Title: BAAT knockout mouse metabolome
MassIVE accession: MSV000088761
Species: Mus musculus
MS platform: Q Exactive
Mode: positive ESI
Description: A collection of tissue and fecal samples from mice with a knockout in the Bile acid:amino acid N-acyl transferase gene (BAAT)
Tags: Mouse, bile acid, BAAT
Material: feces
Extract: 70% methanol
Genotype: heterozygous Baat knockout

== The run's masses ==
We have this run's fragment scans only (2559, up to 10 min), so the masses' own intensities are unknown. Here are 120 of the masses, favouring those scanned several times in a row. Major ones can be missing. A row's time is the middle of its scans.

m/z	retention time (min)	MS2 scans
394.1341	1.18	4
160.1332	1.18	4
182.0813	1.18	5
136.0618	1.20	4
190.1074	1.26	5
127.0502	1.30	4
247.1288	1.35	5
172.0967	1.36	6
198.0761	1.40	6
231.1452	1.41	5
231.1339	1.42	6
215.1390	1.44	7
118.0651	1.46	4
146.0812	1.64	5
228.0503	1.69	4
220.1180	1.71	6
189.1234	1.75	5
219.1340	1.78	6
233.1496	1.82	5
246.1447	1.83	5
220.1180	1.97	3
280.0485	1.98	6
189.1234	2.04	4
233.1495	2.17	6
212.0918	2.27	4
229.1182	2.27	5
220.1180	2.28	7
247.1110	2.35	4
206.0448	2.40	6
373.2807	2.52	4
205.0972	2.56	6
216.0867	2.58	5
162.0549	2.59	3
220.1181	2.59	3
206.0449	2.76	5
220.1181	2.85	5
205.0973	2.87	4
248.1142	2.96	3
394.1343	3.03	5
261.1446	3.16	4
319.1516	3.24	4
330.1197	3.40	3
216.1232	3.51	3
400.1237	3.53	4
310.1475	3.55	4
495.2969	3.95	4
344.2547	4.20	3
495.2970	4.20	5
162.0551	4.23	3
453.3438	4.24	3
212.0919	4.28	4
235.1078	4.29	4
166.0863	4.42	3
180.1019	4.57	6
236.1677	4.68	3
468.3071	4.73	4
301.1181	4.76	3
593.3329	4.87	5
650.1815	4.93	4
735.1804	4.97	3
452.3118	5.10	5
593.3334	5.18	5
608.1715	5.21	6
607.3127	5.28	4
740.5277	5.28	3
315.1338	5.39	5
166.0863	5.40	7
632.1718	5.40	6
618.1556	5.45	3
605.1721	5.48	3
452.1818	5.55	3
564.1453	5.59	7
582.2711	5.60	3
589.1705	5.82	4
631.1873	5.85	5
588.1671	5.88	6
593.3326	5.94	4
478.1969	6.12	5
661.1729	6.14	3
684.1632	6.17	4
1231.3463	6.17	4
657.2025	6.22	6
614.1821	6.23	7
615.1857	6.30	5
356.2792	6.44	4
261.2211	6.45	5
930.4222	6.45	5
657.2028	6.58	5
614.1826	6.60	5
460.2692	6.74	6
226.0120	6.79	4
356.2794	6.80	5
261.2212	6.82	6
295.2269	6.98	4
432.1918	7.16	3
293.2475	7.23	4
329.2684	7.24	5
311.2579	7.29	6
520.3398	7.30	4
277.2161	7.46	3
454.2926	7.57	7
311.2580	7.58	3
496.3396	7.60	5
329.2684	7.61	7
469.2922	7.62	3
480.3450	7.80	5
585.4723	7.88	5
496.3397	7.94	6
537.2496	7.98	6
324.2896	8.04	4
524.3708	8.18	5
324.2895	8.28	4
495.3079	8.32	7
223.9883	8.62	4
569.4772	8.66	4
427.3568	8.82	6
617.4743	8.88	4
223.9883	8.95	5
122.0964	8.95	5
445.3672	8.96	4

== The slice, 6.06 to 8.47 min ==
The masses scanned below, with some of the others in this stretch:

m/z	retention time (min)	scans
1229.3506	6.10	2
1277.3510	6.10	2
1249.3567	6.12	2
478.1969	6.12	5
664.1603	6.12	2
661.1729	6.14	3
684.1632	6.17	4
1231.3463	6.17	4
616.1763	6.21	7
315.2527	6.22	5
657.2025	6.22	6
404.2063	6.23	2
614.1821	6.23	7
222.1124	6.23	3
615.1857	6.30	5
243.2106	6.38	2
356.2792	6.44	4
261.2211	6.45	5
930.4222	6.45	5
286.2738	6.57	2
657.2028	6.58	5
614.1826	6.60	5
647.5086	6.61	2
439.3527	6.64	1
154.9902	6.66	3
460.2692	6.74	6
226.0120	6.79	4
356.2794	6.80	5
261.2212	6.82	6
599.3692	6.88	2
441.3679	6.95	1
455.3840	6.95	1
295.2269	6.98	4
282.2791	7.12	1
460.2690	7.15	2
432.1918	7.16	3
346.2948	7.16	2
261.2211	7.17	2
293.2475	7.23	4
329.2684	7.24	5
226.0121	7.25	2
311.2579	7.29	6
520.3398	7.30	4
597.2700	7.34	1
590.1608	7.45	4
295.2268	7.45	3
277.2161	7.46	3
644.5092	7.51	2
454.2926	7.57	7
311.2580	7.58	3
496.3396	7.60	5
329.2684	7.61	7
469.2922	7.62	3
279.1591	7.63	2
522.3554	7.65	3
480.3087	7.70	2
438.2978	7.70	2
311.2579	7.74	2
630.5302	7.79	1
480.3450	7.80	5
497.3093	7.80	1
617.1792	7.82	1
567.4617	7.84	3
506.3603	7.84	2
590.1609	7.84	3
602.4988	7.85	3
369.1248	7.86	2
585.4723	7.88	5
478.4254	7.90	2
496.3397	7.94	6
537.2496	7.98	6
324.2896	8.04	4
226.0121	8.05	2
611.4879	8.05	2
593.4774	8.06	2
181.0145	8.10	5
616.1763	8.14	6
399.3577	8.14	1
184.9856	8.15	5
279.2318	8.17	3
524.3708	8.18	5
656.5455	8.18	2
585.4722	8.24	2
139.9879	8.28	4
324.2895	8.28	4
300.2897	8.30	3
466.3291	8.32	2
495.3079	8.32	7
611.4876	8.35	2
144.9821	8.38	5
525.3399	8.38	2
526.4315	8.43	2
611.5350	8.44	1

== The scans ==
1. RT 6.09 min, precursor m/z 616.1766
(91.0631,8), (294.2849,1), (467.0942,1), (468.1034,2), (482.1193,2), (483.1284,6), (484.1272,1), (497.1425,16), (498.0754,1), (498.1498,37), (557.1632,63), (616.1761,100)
Formula candidates: C28H30N3O13+ 0.21.

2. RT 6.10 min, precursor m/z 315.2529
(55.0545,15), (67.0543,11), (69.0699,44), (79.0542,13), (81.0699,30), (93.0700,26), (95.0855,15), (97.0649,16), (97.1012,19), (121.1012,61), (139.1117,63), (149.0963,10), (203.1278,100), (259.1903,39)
[M+H]+ of Dibutyl sebacate (C18H34O4); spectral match. CCCCOC(=O)CCCCCCCCC(=O)OCCCC.
Annotated peaks:
  m/z 55.0545 C4H7+
  m/z 67.0543 C5H7+
  m/z 69.0699 C5H9+
  m/z 79.0542 C6H7+
  m/z 81.0699 C6H9+
  m/z 93.0700 C7H9+
  m/z 95.0855 C7H11+
  m/z 97.0649 C6H9O+
  m/z 97.1012 C7H13+
  m/z 121.1012 C9H13+
  m/z 139.1117 C9H15O+
  m/z 149.0963 C10H13O+
  m/z 203.1278 C10H19O4+
  m/z 259.1903 C14H27O4+ (*OC(=O)CCCCCCCCC(=O)OCCCC)

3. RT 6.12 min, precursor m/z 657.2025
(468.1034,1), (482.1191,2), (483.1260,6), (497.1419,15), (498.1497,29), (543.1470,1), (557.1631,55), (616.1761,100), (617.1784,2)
Formula candidates: C42H29N2O6+ 0.18.

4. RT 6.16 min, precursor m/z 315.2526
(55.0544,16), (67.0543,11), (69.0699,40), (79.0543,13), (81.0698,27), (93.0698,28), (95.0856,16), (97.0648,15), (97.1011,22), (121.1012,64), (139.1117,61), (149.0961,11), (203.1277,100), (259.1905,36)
[M+H]+ of Dibutyl sebacate (C18H34O4); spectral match. CCCCOC(=O)CCCCCCCCC(=O)OCCCC.
Annotated peaks:
  m/z 55.0544 C4H7+
  m/z 67.0543 C5H7+
  m/z 69.0699 C5H9+
  m/z 79.0543 C6H7+
  m/z 81.0698 C6H9+
  m/z 93.0698 C7H9+
  m/z 95.0856 C7H11+
  m/z 97.0648 C6H9O+
  m/z 97.1011 C7H13+
  m/z 121.1012 C9H13+
  m/z 139.1117 C9H15O+
  m/z 149.0961 C10H13O+
  m/z 203.1277 C10H19O4+
  m/z 259.1905 C14H27O4+ (*OC(=O)CCCCCCCCC(=O)OCCCC)

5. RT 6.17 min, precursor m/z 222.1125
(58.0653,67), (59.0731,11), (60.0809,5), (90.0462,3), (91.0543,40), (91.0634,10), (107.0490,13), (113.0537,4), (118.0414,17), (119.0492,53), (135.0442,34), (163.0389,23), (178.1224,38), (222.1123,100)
The ion is C12H16NO3+.
Annotated peaks:
  m/z 58.0653 C3H8N+
  m/z 60.0809 C3H10N+
  m/z 91.0543 C7H7+
  m/z 107.0490 C7H7O+
  m/z 118.0414 C8H6O+•
  m/z 119.0492 C8H7O+
  m/z 135.0442 C8H7O2+ loss of C4H9NO
  m/z 163.0389 C9H7O3+ loss of C3H9N
  m/z 178.1224 C11H16NO+ loss of CO2
  m/z 222.1123 C12H16NO3+ (precursor)

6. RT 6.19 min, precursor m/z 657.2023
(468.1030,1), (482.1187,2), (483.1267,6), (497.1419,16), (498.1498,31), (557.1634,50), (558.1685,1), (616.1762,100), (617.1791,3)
Formula candidates: C42H29N2O6+ 0.18.

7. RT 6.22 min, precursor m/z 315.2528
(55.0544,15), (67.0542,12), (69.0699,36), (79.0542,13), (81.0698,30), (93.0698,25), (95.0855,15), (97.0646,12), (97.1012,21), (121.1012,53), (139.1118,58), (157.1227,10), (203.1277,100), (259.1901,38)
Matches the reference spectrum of Dibutyl sebacate. Formula C18H34O4, ion [M+H]+, structure CCCCOC(=O)CCCCCCCCC(=O)OCCCC.
Annotated peaks:
  m/z 55.0544 C4H7+
  m/z 67.0542 C5H7+
  m/z 69.0699 C5H9+
  m/z 79.0542 C6H7+
  m/z 81.0698 C6H9+
  m/z 93.0698 C7H9+
  m/z 95.0855 C7H11+
  m/z 97.0646 C6H9O+
  m/z 97.1012 C7H13+
  m/z 121.1012 C9H13+
  m/z 139.1118 C9H15O+
  m/z 157.1227 C9H17O2+ (*CCCCC(=O)OCCCC)
  m/z 203.1277 C10H19O4+
  m/z 259.1901 C14H27O4+ (*OC(=O)CCCCCCCCC(=O)OCCCC)

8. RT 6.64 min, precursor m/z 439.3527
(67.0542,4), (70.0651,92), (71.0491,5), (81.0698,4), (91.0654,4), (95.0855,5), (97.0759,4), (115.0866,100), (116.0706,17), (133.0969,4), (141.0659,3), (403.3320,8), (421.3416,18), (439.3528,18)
Level 3: related to FA 16:1 amide of ornithine, with +C4H6O (+70.0419 Da). 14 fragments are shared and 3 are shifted. Formula C25H46N2O4, [M+H]+.
Annotated peaks:
  m/z 67.0542 C5H7+
  m/z 70.0651 C4H8N+
  m/z 71.0491 C4H7O+
  m/z 81.0698 C6H9+
  m/z 95.0855 C7H11+
  m/z 97.0759 C5H9N2+
  m/z 115.0866 C5H11N2O+
  m/z 116.0706 C5H10NO2+
  m/z 133.0969 C5H13N2O2+
  m/z 403.3320 C25H43N2O2+ loss of 2 H2O
  m/z 421.3416 C25H45N2O3+ loss of H2O
  m/z 439.3528 C25H47N2O4+ (precursor)

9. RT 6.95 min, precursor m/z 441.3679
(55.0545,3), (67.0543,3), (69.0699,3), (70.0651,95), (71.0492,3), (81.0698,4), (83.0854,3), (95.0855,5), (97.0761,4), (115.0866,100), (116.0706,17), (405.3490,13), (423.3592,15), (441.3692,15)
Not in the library, but it fragments like FA 17:1 amide of ornithine offset by +58.0419 = +C3H6O. 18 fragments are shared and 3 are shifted. That gives C25H48N2O4 ([M+H]+). The scaffold is a hypothesis.
Annotated peaks:
  m/z 55.0545 C4H7+
  m/z 67.0543 C5H7+
  m/z 69.0699 C5H9+
  m/z 70.0651 C4H8N+
  m/z 71.0492 C4H7O+
  m/z 81.0698 C6H9+
  m/z 83.0854 C6H11+
  m/z 95.0855 C7H11+
  m/z 97.0761 C5H9N2+
  m/z 115.0866 C5H11N2O+
  m/z 116.0706 C5H10NO2+
  m/z 405.3490 C25H45N2O2+ loss of 2 H2O
  m/z 423.3592 C25H47N2O3+ loss of H2O
  m/z 441.3692 C25H49N2O4+ (precursor)

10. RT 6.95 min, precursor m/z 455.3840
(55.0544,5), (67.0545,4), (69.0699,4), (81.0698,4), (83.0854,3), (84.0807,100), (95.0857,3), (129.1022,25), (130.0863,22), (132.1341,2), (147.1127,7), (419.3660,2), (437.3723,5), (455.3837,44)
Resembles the [M+H]+ spectrum of FA 17:1 amide of lysine (m/z 397.3425); the precursor differs by +C3H6O. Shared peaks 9, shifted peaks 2. Likely C26H50N2O4, observed as [M+H]+.
Annotated peaks:
  m/z 55.0544 C4H7+
  m/z 67.0545 C5H7+
  m/z 69.0699 C5H9+
  m/z 81.0698 C6H9+
  m/z 83.0854 C6H11+
  m/z 84.0807 C5H10N+
  m/z 95.0857 C7H11+
  m/z 129.1022 C6H13N2O+
  m/z 130.0863 C6H12NO2+
  m/z 147.1127 C6H15N2O2+
  m/z 437.3723 C26H49N2O3+ loss of H2O
  m/z 455.3837 C26H51N2O4+ (precursor)

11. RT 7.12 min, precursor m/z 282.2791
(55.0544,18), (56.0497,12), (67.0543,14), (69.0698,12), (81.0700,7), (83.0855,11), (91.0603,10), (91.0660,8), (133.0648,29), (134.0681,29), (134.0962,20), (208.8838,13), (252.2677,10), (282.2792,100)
The ion is C18H36NO+. Possibly formed in the source.

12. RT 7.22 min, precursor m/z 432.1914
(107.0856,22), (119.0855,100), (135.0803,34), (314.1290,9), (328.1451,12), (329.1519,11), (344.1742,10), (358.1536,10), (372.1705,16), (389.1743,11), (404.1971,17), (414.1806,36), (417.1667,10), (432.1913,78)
The ion is C25H26N3O4+.
Annotated peaks:
  m/z 107.0856 C8H11+
  m/z 119.0855 C9H11+
  m/z 135.0803 C9H11O+
  m/z 314.1290 C20H16N3O+
  m/z 328.1451 C21H18N3O+
  m/z 329.1519 C21H19N3O+•
  m/z 358.1536 C22H20N3O2+ loss of C3H6O2
  m/z 372.1705 C23H22N3O2+ loss of C2H4O2
  m/z 404.1971 C24H26N3O3+ loss of CO
  m/z 414.1806 C25H24N3O3+ loss of H2O
  m/z 417.1667 C24H23N3O4+•
  m/z 432.1913 C25H26N3O4+ (precursor)

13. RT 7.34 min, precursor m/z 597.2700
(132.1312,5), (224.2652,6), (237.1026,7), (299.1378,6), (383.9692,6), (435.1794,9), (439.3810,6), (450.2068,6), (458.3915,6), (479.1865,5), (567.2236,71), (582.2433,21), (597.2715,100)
C34H37N4O6+; most likely C34H36N4O6 as [M+H]+. No structure assigned. Class: Tetrapyrroles and derivatives. This scan alone may not settle the call.
Annotated peaks:
  m/z 237.1026 C15H13N2O+
  m/z 299.1378 C17H19N2O3+
  m/z 435.1794 C26H27O6+
  m/z 450.2068 C30H28NO3+
  m/z 567.2236 C32H31N4O6+ loss of C2H6
  m/z 597.2715 C34H37N4O6+ (precursor)

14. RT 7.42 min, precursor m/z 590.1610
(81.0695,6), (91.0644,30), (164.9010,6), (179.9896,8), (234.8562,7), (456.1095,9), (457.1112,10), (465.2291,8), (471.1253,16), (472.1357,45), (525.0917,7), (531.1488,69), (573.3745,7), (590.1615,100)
Fragments with one fitting formula: 81.0695 C6H9+.

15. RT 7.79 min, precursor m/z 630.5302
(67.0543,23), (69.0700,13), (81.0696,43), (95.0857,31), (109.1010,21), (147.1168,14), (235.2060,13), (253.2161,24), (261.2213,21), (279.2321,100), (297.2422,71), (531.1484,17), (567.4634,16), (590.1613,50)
C36H72NO7+; most likely C36H68O7 as [M+NH4]+. No structure assigned.
Annotated peaks:
  m/z 67.0543 C5H7+
  m/z 69.0700 C5H9+
  m/z 81.0696 C6H9+
  m/z 95.0857 C7H11+
  m/z 109.1010 C8H13+
  m/z 147.1168 C11H15+
  m/z 235.2060 C16H27O+
  m/z 253.2161 C16H29O2+
  m/z 261.2213 C18H29O+
  m/z 279.2321 C18H31O2+
  m/z 297.2422 C18H33O3+
  m/z 567.4634 C34H63O6+

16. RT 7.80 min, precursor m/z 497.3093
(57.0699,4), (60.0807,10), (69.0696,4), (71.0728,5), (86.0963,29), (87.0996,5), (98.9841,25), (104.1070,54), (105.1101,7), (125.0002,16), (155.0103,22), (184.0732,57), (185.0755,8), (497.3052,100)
Fragments with one fitting formula: 104.1070 C5H14NO+, 86.0963 C5H12N+, 69.0696 C5H9+, 60.0807 C3H10N+, 57.0699 C4H9+. Commonly read as 104.1070 (choline), though other structures fit.

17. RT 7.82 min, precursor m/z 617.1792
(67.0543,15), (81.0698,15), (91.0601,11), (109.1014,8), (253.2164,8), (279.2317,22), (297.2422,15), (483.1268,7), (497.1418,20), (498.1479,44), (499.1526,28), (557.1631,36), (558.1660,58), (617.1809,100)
Fragments with one fitting formula: 109.1014 C8H13+, 81.0698 C6H9+, 67.0543 C5H7+. Formula candidates: C23H34N2NaO16+ 0.10.

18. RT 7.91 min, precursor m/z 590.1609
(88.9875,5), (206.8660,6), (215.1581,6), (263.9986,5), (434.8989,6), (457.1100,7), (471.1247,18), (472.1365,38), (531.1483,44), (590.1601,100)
Formula candidates: C26H28N3O13+ 0.10.

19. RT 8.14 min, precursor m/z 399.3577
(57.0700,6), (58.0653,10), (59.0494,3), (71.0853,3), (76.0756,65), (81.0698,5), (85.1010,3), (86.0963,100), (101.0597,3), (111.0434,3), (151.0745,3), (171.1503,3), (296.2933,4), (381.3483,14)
C23H47N2O3+; most likely C23H46N2O3 as [M+H]+. No structure assigned.
Annotated peaks:
  m/z 57.0700 C4H9+
  m/z 58.0653 C3H8N+
  m/z 76.0756 C3H10NO+
  m/z 81.0698 C6H9+
  m/z 86.0963 C5H12N+
  m/z 381.3483 C23H45N2O2+ loss of H2O

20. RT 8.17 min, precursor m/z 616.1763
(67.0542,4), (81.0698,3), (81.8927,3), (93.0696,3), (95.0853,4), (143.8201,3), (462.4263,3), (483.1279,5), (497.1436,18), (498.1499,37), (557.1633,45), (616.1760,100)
Fragments with one fitting formula: 95.0853 C7H11+, 93.0696 C7H9+, 81.0698 C6H9+, 67.0542 C5H7+.

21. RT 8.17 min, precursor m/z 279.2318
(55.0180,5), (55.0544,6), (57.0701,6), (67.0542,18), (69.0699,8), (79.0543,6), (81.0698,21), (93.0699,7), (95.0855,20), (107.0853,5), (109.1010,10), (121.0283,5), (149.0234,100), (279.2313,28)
The ion is C18H31O2+. Possibly formed in the source.

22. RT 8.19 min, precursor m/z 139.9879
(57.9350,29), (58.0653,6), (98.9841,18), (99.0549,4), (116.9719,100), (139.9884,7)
Reads as inorganic or metal-containing ion.

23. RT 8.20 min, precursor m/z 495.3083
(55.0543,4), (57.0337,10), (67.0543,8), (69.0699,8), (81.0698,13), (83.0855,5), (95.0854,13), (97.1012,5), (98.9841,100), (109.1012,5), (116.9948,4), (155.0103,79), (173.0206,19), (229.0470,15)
C24H48O8P+; most likely C24H47O8P as [M+H]+. No structure assigned. Class: Glycerophospholipids.
Annotated peaks:
  m/z 57.0337 C3H5O+
  m/z 67.0543 C5H7+
  m/z 69.0699 C5H9+
  m/z 81.0698 C6H9+
  m/z 83.0855 C6H11+
  m/z 95.0854 C7H11+
  m/z 97.1012 C7H13+
  m/z 98.9841 H4O4P+
  m/z 109.1012 C8H13+
  m/z 155.0103 C3H8O5P+
  m/z 173.0206 C3H10O6P+
  m/z 229.0470 C6H14O7P+

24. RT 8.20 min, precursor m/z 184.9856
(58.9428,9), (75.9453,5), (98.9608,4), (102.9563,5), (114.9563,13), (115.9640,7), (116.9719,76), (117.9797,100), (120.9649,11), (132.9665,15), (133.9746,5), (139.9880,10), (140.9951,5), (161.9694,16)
Reads as inorganic or metal-containing ion.

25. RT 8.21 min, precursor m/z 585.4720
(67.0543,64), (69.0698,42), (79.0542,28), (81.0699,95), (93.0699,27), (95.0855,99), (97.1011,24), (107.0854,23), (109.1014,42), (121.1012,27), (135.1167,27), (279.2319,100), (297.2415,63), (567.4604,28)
Tentative composition C34H65O7+.
Annotated peaks:
  m/z 67.0543 C5H7+
  m/z 69.0698 C5H9+
  m/z 79.0542 C6H7+
  m/z 81.0699 C6H9+
  m/z 93.0699 C7H9+
  m/z 95.0855 C7H11+
  m/z 97.1011 C7H13+
  m/z 107.0854 C8H11+
  m/z 109.1014 C8H13+
  m/z 121.1012 C9H13+
  m/z 135.1167 C10H15+
  m/z 279.2319 C18H31O2+
  m/z 297.2415 C18H33O3+
  m/z 567.4604 C34H63O6+ loss of H2O

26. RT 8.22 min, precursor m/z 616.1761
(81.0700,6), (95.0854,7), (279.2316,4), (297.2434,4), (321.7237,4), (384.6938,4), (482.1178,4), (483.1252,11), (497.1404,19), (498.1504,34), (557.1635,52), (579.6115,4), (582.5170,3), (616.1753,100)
Fragments with one fitting formula: 95.0854 C7H11+, 81.0700 C6H9+. Formula candidates: C24H36NNaO14P+ 0.40.

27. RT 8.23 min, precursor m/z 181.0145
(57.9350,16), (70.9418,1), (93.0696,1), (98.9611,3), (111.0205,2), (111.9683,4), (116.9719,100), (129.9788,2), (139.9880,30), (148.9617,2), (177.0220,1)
Reads as inorganic or metal-containing ion.

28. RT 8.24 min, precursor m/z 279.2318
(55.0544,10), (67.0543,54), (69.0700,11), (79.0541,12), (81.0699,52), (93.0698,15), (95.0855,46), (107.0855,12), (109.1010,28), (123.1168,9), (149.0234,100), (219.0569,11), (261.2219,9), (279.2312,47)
The ion is C18H31O2+. Possibly formed in the source.
Annotated peaks:
  m/z 55.0544 C4H7+
  m/z 67.0543 C5H7+
  m/z 69.0700 C5H9+
  m/z 79.0541 C6H7+
  m/z 81.0699 C6H9+
  m/z 93.0698 C7H9+
  m/z 95.0855 C7H11+
  m/z 107.0855 C8H11+
  m/z 109.1010 C8H13+
  m/z 123.1168 C9H15+
  m/z 261.2219 C18H29O+ loss of H2O
  m/z 279.2312 C18H31O2+ (precursor)

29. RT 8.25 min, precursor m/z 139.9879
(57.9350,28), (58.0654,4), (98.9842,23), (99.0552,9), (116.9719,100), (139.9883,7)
Reads as inorganic or metal-containing ion.

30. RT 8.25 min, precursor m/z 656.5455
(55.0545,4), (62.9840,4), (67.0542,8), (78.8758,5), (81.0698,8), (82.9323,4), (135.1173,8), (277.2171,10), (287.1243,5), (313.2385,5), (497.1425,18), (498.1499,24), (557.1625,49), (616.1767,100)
Fragments with one fitting formula: 135.1173 C10H15+, 81.0698 C6H9+, 67.0542 C5H7+.

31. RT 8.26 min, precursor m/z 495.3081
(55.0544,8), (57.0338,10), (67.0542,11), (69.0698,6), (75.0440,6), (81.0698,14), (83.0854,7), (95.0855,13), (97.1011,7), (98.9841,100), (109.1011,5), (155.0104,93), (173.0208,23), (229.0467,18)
C24H48O8P+; most likely C24H47O8P as [M+H]+. No structure assigned.
Annotated peaks:
  m/z 55.0544 C4H7+
  m/z 57.0338 C3H5O+
  m/z 67.0542 C5H7+
  m/z 69.0698 C5H9+
  m/z 75.0440 C3H7O2+
  m/z 81.0698 C6H9+
  m/z 83.0854 C6H11+
  m/z 95.0855 C7H11+
  m/z 97.1011 C7H13+
  m/z 98.9841 H4O4P+
  m/z 109.1011 C8H13+
  m/z 155.0104 C3H8O5P+
  m/z 173.0208 C3H10O6P+
  m/z 229.0467 C6H14O7P+

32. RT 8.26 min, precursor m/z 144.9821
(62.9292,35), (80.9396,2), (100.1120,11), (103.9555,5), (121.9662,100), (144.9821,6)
Reads as inorganic or metal-containing ion.

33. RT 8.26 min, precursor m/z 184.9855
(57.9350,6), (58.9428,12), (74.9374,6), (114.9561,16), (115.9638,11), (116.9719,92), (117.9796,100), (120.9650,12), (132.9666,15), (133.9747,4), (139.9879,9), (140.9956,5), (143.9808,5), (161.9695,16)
Reads as inorganic or metal-containing ion.

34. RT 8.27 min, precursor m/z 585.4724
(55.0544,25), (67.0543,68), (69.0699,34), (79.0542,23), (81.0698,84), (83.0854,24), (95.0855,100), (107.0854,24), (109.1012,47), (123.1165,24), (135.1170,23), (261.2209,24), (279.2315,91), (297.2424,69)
Tentative composition C34H65O7+.
Annotated peaks:
  m/z 55.0544 C4H7+
  m/z 67.0543 C5H7+
  m/z 69.0699 C5H9+
  m/z 79.0542 C6H7+
  m/z 81.0698 C6H9+
  m/z 83.0854 C6H11+
  m/z 95.0855 C7H11+
  m/z 107.0854 C8H11+
  m/z 109.1012 C8H13+
  m/z 123.1165 C9H15+
  m/z 135.1170 C10H15+
  m/z 261.2209 C18H29O+
  m/z 279.2315 C18H31O2+
  m/z 297.2424 C18H33O3+

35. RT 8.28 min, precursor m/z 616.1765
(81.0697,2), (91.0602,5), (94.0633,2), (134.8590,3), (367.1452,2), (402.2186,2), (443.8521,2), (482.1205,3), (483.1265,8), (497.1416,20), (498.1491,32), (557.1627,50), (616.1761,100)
Formula candidates: C24H36NNaO14P+ 0.36.

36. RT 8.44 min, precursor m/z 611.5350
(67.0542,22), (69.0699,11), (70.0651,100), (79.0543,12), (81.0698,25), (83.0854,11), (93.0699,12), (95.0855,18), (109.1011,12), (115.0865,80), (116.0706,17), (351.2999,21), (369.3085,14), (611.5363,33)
[M+H]+ of C36H70N2O5; a weak lead is 5-amino-2-(7-octadecanoyloxytridecanoylamino)pentanoic acid, CCCCCCCCCCCCCCCCCC(=O)OC(CCCCCC)CCCCCC(=O)NC(CCCN)C(=O)O or something close to it.
Annotated peaks:
  m/z 67.0542 C5H7+
  m/z 69.0699 C5H9+
  m/z 70.0651 C4H8N+
  m/z 79.0543 C6H7+
  m/z 81.0698 C6H9+
  m/z 83.0854 C6H11+
  m/z 93.0699 C7H9+
  m/z 95.0855 C7H11+
  m/z 109.1011 C8H13+
  m/z 115.0865 C5H11N2O+
  m/z 116.0706 C5H10NO2+
  m/z 351.2999 C21H39N2O2+
  m/z 611.5363 C36H71N2O5+ (precursor)

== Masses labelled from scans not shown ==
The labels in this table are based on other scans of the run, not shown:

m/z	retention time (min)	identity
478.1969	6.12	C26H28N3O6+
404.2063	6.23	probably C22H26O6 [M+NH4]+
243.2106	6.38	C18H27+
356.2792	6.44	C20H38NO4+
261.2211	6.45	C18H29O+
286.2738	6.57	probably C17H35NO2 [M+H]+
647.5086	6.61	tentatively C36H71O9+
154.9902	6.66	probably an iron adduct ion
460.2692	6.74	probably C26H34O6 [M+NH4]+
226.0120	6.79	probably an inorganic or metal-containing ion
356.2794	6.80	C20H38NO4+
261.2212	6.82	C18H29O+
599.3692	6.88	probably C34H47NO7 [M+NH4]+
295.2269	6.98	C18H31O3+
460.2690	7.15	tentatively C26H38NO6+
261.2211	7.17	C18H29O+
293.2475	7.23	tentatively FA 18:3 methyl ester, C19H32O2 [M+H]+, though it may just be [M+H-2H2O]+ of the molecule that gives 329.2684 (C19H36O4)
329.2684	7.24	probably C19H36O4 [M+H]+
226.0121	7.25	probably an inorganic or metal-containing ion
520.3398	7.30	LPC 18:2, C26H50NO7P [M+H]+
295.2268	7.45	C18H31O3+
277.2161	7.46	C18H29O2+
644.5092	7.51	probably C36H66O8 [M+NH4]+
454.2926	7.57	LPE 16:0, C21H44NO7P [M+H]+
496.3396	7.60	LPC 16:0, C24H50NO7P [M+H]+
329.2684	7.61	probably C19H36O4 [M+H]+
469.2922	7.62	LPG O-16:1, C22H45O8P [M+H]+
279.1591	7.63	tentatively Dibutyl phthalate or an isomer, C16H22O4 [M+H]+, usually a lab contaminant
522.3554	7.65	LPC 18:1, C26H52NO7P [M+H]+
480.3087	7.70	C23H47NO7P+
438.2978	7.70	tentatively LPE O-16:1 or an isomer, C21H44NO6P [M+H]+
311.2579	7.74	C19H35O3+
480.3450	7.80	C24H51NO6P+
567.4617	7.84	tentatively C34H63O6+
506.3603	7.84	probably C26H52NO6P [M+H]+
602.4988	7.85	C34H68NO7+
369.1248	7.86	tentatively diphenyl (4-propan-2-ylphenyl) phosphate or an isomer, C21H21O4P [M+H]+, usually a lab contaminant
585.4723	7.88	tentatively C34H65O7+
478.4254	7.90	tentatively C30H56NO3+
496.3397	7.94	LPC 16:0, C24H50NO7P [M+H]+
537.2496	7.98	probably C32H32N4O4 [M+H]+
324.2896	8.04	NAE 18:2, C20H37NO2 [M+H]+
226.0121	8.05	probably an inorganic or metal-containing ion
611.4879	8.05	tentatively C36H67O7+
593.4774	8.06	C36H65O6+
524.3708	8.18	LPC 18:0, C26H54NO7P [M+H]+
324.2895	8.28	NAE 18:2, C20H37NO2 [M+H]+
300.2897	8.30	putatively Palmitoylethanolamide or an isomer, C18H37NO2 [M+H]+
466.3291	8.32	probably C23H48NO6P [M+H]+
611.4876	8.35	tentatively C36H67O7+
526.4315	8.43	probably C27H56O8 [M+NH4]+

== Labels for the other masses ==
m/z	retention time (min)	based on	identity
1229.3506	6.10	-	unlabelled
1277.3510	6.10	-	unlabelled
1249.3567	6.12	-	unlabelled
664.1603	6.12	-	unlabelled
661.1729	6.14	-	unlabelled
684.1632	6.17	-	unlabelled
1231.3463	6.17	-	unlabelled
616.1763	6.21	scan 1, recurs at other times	unlabelled (perhaps background, or a peak's tail)
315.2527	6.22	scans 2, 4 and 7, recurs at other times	putatively Dibutyl sebacate, C18H34O4 [M+H]+, usually a lab contaminant (perhaps background, or a peak's tail)
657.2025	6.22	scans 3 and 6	unlabelled
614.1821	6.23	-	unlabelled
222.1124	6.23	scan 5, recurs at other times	C12H16NO3+ (perhaps background, or a peak's tail)
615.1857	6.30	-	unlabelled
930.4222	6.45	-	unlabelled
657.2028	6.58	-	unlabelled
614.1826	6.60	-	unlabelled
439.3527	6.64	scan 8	probably C25H46N2O4 [M+H]+
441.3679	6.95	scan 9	probably C25H48N2O4 [M+H]+
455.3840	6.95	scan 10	probably C26H50N2O4 [M+H]+
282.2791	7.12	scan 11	probably C18H36NO+
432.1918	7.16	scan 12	C25H26N3O4+
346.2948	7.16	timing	probably [M+NH4]+ of the molecule that gives 329.2684 (C19H36O4)
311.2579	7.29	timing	probably [M+H-H2O]+ of the molecule that gives 329.2684 (C19H36O4)
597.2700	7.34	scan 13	probably C34H36N4O6 [M+H]+
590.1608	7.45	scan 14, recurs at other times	unlabelled (perhaps background, or a peak's tail)
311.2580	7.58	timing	probably [M+H-H2O]+ of the molecule that gives 329.2684 (C19H36O4)
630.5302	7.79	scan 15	probably C36H68O7 [M+NH4]+
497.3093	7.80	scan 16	unlabelled
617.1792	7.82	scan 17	unlabelled
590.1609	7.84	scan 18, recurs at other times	unlabelled (perhaps background, or a peak's tail)
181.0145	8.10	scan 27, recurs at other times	probably an inorganic or metal-containing ion (perhaps background, or a peak's tail)
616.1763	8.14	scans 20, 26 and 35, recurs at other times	unlabelled (perhaps background, or a peak's tail)
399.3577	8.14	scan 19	probably C23H46N2O3 [M+H]+
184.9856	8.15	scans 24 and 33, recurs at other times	probably an inorganic or metal-containing ion (perhaps background, or a peak's tail)
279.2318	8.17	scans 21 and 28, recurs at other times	probably C18H31O2+ (perhaps background, or a peak's tail)
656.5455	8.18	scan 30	unlabelled
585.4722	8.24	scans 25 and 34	tentatively C34H65O7+
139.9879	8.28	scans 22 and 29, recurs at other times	probably an inorganic or metal-containing ion (perhaps background, or a peak's tail)
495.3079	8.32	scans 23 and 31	probably C24H47O8P [M+H]+
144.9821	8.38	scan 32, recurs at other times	probably an inorganic or metal-containing ion (perhaps background, or a peak's tail)
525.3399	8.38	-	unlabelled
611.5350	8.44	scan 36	tentatively 5-amino-2-(7-octadecanoyloxytridecanoylamino)pentanoic acid or an isomer, C36H70N2O5 [M+H]+

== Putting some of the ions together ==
- At 7.24 min, 3 masses probably come from one molecule, C19H36O4: 329.2684 [M+H]+, 346.2948 [M+NH4]+ and 311.2579 [M+H-H2O]+.
- At 7.61 min, 2 masses probably come from one molecule, C19H36O4: 329.2684 [M+H]+ and 311.2580 [M+H-H2O]+.